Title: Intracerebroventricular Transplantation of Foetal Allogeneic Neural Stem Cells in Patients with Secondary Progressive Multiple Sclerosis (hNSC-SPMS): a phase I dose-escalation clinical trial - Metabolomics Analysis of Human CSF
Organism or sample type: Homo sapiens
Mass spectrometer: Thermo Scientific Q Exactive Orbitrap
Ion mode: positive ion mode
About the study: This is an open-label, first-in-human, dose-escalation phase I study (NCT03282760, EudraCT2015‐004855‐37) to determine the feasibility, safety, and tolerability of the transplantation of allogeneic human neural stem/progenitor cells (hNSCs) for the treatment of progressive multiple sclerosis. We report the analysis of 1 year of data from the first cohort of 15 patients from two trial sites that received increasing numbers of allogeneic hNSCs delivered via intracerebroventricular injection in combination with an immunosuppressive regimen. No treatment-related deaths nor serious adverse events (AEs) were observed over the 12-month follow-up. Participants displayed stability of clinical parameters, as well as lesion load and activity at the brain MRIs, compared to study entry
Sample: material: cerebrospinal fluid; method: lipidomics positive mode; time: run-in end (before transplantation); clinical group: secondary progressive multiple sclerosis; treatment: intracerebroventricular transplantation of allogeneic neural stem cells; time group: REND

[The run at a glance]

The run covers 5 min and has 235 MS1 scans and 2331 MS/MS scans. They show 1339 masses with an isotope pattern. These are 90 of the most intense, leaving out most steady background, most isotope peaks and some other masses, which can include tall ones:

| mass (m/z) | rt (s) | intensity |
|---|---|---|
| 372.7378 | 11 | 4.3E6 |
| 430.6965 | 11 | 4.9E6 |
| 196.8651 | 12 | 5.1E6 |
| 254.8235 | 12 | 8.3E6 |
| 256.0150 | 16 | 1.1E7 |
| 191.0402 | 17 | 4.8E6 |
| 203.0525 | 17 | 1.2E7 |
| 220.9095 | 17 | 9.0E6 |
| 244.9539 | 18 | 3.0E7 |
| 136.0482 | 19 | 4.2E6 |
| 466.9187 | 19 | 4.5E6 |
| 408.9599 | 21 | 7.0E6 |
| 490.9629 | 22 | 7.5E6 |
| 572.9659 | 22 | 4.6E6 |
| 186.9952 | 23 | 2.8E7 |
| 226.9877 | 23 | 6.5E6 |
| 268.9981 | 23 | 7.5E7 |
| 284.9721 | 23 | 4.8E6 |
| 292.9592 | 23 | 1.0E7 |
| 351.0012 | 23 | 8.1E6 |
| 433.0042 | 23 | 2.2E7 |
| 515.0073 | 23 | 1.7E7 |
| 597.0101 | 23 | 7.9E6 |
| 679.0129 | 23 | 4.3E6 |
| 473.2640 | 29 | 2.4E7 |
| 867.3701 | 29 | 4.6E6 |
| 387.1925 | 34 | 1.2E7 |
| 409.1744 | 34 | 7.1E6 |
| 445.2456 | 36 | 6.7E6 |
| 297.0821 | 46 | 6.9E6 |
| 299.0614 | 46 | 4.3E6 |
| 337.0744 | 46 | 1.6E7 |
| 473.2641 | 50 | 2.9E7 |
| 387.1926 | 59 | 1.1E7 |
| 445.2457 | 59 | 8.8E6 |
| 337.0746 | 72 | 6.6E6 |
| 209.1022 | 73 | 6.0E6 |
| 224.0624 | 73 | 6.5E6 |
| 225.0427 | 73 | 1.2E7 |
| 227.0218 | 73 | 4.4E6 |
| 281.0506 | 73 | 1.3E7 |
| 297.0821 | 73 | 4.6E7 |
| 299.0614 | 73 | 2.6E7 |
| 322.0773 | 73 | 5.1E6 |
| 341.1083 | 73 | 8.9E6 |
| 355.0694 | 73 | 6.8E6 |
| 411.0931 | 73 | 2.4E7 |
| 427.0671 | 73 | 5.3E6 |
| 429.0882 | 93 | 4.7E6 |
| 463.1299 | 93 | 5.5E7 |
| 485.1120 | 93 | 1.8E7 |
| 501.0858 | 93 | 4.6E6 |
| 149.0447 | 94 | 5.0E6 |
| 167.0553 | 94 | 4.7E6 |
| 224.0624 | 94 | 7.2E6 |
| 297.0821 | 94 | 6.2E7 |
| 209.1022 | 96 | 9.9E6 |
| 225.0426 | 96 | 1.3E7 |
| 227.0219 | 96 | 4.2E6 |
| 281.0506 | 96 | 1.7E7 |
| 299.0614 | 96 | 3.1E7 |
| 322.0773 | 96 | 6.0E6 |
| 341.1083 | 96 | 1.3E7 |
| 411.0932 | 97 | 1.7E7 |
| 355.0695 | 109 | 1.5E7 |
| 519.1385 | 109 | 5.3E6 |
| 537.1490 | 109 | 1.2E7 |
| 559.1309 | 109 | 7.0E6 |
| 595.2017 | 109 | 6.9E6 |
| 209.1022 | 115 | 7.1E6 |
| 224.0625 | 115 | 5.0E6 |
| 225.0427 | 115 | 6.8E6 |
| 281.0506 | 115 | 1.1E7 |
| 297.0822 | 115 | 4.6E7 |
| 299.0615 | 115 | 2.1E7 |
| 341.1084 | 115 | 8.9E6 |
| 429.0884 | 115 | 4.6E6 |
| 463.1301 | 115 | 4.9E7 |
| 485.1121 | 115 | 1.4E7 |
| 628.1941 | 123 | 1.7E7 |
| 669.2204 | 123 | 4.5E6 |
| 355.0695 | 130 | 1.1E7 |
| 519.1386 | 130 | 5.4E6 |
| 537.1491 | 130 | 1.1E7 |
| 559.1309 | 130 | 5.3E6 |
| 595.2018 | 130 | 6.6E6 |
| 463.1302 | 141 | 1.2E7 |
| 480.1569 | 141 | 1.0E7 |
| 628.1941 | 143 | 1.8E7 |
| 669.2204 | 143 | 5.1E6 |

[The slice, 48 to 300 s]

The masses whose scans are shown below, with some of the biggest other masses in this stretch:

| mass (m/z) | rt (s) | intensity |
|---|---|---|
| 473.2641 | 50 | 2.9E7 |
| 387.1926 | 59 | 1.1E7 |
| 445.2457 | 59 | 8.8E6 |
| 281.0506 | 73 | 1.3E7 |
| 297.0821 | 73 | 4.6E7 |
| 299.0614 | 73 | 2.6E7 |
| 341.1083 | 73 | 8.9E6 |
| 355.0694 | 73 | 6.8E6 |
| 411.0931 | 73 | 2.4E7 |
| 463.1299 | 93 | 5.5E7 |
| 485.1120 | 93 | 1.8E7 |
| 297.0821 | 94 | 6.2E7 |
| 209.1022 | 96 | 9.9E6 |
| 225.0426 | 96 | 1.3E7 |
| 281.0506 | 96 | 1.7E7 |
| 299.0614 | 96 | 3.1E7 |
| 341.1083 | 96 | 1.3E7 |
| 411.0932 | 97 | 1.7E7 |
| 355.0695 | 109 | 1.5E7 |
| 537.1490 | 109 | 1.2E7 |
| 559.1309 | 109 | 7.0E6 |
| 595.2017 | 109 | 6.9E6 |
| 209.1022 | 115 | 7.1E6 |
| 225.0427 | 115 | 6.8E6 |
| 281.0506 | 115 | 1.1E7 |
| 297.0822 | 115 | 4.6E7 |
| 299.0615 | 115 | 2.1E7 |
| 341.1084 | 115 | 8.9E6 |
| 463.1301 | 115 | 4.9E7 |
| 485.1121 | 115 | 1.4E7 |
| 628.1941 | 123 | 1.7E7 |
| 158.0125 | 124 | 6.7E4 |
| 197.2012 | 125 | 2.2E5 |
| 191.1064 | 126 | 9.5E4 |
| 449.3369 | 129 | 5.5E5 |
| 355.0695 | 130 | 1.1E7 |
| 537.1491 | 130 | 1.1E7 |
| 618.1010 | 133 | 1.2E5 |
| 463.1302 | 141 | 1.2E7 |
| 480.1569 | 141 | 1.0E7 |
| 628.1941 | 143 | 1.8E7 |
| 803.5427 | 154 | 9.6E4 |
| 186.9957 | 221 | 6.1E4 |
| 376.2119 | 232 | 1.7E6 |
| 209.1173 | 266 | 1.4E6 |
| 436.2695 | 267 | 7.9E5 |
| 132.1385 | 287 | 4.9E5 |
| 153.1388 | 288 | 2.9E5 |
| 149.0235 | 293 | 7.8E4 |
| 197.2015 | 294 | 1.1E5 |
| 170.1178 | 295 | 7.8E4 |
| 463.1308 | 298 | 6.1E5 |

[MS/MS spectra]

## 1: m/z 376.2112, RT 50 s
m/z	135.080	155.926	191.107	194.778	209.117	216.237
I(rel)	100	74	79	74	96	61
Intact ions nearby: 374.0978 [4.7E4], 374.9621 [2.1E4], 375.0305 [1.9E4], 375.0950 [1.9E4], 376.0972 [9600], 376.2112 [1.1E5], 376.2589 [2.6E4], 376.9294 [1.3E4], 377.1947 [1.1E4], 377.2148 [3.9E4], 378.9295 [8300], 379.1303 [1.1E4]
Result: [M+NH4]+ of C21H26O5, probably Bisphenol A (2,3-dihydroxypropyl) glycidyl ether, CC(C)(c1ccc(OCC(O)CO)cc1)c1ccc(OCC2CO2)cc1.

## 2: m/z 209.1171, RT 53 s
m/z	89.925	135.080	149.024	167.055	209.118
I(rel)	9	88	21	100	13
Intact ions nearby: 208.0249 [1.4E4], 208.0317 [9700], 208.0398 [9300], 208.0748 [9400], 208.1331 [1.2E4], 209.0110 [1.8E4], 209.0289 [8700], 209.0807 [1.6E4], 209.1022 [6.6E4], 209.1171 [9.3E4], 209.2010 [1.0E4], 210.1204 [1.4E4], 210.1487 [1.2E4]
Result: Composition C12H17O3+; not identified further. Possibly formed in the source. Some main peaks are unassigned, so the spectrum may be mixed. The spectrum may be mixed.

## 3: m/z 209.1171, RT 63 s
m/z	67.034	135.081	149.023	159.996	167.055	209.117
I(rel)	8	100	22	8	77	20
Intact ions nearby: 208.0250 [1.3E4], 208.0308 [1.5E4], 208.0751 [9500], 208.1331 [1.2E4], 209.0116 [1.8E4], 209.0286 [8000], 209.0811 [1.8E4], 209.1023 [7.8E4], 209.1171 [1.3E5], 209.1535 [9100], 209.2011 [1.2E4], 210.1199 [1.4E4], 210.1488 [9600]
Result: Composition C12H17O3+; not identified further.
Annotated peaks: 135.081 C9H11O+ (C3H6O2 lost); 209.117 C12H17O3+ (precursor)

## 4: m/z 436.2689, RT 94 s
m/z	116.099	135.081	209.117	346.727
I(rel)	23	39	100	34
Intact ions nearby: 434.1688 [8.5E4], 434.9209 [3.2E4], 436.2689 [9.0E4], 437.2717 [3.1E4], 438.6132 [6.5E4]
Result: [M+NH4]+ of C24H34O6, probably CC(C)OCC(O)COc1ccc(C(C)(C)c2ccc(OCC(O)CO)cc2)cc1. This scan alone may not settle the call.
Structure candidates for C24H34O6 [M+NH4]+, most likely first: CC(C)OCC(O)COc1ccc(C(C)(C)c2ccc(OCC(O)CO)cc2)cc1 (0.73); something else (0.27)
Annotated peaks: 135.081 C9H11O+; 209.117 C12H17O3+

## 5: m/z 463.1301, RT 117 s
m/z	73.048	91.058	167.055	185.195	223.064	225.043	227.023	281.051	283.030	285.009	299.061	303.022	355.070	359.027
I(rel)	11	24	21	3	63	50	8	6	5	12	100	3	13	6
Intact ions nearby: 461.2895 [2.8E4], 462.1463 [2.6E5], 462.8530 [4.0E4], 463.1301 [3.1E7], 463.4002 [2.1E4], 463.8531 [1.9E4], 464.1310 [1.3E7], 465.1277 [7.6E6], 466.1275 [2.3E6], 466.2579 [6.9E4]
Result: Likely siloxane background ion.

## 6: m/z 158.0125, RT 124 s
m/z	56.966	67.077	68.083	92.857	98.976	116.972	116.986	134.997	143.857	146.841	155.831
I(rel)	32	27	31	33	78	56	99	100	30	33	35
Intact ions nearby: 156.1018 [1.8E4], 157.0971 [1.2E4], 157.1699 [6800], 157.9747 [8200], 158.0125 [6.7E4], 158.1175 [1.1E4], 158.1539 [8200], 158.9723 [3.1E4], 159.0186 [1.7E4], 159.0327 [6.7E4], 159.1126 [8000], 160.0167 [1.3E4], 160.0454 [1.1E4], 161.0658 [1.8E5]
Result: Likely inorganic or metal-containing ion.

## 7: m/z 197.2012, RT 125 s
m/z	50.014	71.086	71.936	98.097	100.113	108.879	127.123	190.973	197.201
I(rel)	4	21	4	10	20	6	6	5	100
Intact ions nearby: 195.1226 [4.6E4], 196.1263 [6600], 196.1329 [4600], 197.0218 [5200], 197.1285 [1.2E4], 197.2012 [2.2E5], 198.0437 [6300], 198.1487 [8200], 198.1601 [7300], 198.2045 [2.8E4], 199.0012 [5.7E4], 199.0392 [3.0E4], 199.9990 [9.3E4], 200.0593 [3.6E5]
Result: Composition C12H25N2+; not identified further.
Annotated peaks: 71.086 C5H11+ (C7H14N2 lost); 98.097 C6H12N+ (C6H13N lost); 100.113 C6H14N+ (C6H11N lost); 127.123 C7H15N2+ (C5H10 lost); 197.201 C12H25N2+ (precursor)

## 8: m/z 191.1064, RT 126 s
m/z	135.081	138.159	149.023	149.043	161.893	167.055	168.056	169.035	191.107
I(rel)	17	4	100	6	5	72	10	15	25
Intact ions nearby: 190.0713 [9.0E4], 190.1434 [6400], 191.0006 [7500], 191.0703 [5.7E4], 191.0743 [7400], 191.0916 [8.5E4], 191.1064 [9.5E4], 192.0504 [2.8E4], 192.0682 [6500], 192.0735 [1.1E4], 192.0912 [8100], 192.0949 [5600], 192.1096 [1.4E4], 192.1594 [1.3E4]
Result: Ion formula probably C12H15O2+. Possibly formed in the source. Some main peaks are unassigned, so the spectrum may be mixed. The spectrum may be mixed.

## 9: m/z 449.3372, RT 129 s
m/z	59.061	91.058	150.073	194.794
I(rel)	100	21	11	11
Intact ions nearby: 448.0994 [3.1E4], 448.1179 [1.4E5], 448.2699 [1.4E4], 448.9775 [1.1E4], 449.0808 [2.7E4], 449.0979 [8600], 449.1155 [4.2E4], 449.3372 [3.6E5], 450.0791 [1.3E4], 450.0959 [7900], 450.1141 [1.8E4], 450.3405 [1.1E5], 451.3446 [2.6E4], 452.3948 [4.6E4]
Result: Ion formula probably C26H45N2O4+.
Annotated peaks: 59.061 C2H7N2+

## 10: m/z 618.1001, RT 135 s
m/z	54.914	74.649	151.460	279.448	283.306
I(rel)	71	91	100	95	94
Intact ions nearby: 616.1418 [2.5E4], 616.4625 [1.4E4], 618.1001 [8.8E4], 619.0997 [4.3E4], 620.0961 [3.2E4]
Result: Likely inorganic or metal-containing ion. This scan alone may not settle the call.

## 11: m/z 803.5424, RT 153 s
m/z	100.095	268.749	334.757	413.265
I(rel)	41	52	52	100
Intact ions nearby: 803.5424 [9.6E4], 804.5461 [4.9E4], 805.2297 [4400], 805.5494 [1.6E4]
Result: Ion formula probably C48H76NaO8+. This ion alone may not settle the call. Some main peaks are unassigned, so the spectrum may be mixed.

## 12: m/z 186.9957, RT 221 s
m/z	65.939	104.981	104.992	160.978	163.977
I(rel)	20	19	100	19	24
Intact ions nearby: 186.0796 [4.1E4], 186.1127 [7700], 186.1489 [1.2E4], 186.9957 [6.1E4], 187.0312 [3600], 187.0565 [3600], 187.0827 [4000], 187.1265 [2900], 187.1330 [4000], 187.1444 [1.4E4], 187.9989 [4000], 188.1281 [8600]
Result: Likely inorganic or metal-containing ion.

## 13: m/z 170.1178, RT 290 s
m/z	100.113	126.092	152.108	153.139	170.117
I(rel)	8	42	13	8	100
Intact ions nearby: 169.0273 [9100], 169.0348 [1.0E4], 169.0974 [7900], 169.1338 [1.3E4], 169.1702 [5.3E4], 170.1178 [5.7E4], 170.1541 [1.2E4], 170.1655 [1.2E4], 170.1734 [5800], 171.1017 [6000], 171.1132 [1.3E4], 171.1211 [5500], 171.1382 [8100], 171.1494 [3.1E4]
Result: Composition C9H16NO2+; not identified further.
Annotated peaks: 100.113 C6H14N+ (C3H2O2 lost); 126.092 C7H12NO+ (C2H4O lost); 152.108 C9H14NO+ (H2O lost); 170.117 C9H16NO2+ (precursor)

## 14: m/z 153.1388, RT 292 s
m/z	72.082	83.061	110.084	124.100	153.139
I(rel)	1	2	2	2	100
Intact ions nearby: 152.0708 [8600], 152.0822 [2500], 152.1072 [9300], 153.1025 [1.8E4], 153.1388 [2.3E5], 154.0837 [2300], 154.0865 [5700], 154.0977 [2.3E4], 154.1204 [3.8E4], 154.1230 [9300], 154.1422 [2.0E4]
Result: Composition C9H17N2+; not identified further.
Annotated peaks: 72.082 C4H10N+ (C5H7N lost); 83.061 C4H7N2+ (C5H10 lost); 153.139 C9H17N2+ (precursor)

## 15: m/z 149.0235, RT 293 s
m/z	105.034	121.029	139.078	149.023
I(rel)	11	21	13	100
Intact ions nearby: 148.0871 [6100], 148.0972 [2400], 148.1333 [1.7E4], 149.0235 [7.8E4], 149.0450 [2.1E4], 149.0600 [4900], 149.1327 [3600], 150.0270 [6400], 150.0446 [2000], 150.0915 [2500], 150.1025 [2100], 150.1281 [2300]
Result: Composition C8H5O3+; not identified further. Possibly formed in the source.
Annotated peaks: 105.034 C7H5O+ (CO2 lost); 121.029 C7H5O2+ (CO lost); 149.023 C8H5O3+ (precursor)

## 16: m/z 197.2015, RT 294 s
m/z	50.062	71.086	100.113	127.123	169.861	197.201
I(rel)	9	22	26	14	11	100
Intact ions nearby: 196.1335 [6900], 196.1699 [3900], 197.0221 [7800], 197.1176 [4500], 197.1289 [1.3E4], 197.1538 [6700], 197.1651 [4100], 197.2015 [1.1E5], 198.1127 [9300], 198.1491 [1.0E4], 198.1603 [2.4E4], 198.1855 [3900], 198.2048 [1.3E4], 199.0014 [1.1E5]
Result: Composition C12H25N2+; not identified further.
Annotated peaks: 71.086 C5H11+ (C7H14N2 lost); 100.113 C6H14N+ (C6H11N lost); 127.123 C7H15N2+ (C5H10 lost); 197.201 C12H25N2+ (precursor)

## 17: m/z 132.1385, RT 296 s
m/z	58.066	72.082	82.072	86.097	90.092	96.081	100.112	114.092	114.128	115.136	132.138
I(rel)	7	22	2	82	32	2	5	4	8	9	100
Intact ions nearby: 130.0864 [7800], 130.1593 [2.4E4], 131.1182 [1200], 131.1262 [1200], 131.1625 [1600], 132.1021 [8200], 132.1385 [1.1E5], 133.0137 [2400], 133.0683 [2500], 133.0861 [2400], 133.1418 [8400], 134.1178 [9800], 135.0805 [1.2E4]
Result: Composition C7H18NO+; not identified further. Class: Organonitrogen compounds.
Annotated peaks: 58.066 C3H8N+ (C4H10O lost); 72.082 C4H10N+ (C3H8O lost); 86.097 C5H12N+ (C2H6O lost); 90.092 C4H12NO+ (C3H6 lost); 100.112 C6H14N+ (CH4O lost); 114.128 C7H16N+ (H2O lost); 132.138 C7H18NO+ (precursor)

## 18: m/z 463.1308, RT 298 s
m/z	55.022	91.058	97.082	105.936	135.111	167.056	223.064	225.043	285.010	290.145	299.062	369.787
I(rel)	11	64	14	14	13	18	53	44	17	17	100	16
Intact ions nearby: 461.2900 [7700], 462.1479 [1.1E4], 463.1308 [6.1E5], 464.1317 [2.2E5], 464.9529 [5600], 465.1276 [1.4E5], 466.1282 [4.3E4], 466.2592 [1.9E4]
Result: Likely siloxane background ion.

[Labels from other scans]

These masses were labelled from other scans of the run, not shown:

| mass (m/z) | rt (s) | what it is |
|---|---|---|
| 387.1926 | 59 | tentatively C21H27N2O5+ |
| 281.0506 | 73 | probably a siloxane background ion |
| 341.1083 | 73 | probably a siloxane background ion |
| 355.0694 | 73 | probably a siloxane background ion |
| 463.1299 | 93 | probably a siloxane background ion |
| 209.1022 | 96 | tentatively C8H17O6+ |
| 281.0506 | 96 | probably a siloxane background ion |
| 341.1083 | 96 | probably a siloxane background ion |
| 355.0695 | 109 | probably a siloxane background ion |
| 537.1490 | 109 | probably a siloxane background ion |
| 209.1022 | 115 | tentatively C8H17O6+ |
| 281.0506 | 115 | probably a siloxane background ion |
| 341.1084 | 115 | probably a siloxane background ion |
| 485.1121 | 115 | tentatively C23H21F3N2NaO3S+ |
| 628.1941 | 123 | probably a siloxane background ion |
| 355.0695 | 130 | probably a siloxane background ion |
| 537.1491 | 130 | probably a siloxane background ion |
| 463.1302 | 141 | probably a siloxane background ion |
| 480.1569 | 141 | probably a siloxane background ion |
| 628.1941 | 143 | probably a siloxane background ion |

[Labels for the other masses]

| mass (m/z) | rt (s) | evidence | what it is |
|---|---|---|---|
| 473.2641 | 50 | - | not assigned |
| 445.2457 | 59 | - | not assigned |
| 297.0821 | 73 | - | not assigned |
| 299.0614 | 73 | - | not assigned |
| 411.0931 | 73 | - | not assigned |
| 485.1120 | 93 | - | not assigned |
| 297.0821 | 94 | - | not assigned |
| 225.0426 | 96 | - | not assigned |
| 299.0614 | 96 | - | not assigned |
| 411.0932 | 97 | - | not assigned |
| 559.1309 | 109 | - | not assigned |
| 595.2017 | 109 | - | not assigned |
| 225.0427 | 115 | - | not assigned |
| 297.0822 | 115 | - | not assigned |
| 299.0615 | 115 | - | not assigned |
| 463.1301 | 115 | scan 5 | probably a siloxane background ion |
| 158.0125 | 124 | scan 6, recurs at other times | probably an inorganic or metal-containing ion (perhaps background, or a peak's tail) |
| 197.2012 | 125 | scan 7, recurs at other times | C12H25N2+ (perhaps background, or a peak's tail) |
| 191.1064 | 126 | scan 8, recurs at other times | tentatively C12H15O2+ (the spectrum may be mixed) (perhaps background, or a peak's tail) |
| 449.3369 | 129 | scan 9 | tentatively C26H45N2O4+ |
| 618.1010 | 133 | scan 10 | probably an inorganic or metal-containing ion |
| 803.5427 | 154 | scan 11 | tentatively C48H76NaO8+ (the spectrum may be mixed) |
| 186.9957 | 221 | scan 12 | probably an inorganic or metal-containing ion |
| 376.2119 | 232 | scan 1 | likely Bisphenol A (2,3-dihydroxypropyl) glycidyl ether, C21H26O5 [M+NH4]+, usually a lab contaminant |
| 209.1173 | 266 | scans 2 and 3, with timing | C12H17O3+, probably an in-source fragment of the molecule that gives 436.2695 (C24H34O6), usually a lab contaminant |
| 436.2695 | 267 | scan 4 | likely CC(C)OCC(O)COc1ccc(C(C)(C)c2ccc(OCC(O)CO)cc2)cc1, C24H34O6 [M+NH4]+, usually a lab contaminant |
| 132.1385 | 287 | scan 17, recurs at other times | C7H18NO+ (perhaps background, or a peak's tail) |
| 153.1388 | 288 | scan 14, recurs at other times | C9H17N2+ (perhaps background, or a peak's tail) |
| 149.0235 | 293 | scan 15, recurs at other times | C8H5O3+ (perhaps background, or a peak's tail) |
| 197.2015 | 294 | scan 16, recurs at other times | C12H25N2+ (perhaps background, or a peak's tail) |
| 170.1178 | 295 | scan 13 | C9H16NO2+ |
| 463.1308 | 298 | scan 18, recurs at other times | probably a siloxane background ion (perhaps background, or a peak's tail) |

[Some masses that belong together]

- At 267 s, 2 masses probably come from one molecule, likely CC(C)OCC(O)COc1ccc(C(C)(C)c2ccc(OCC(O)CO)cc2)cc1 (C24H34O6), usually a lab contaminant: 436.2695 [M+NH4]+ and 209.1173 fragment.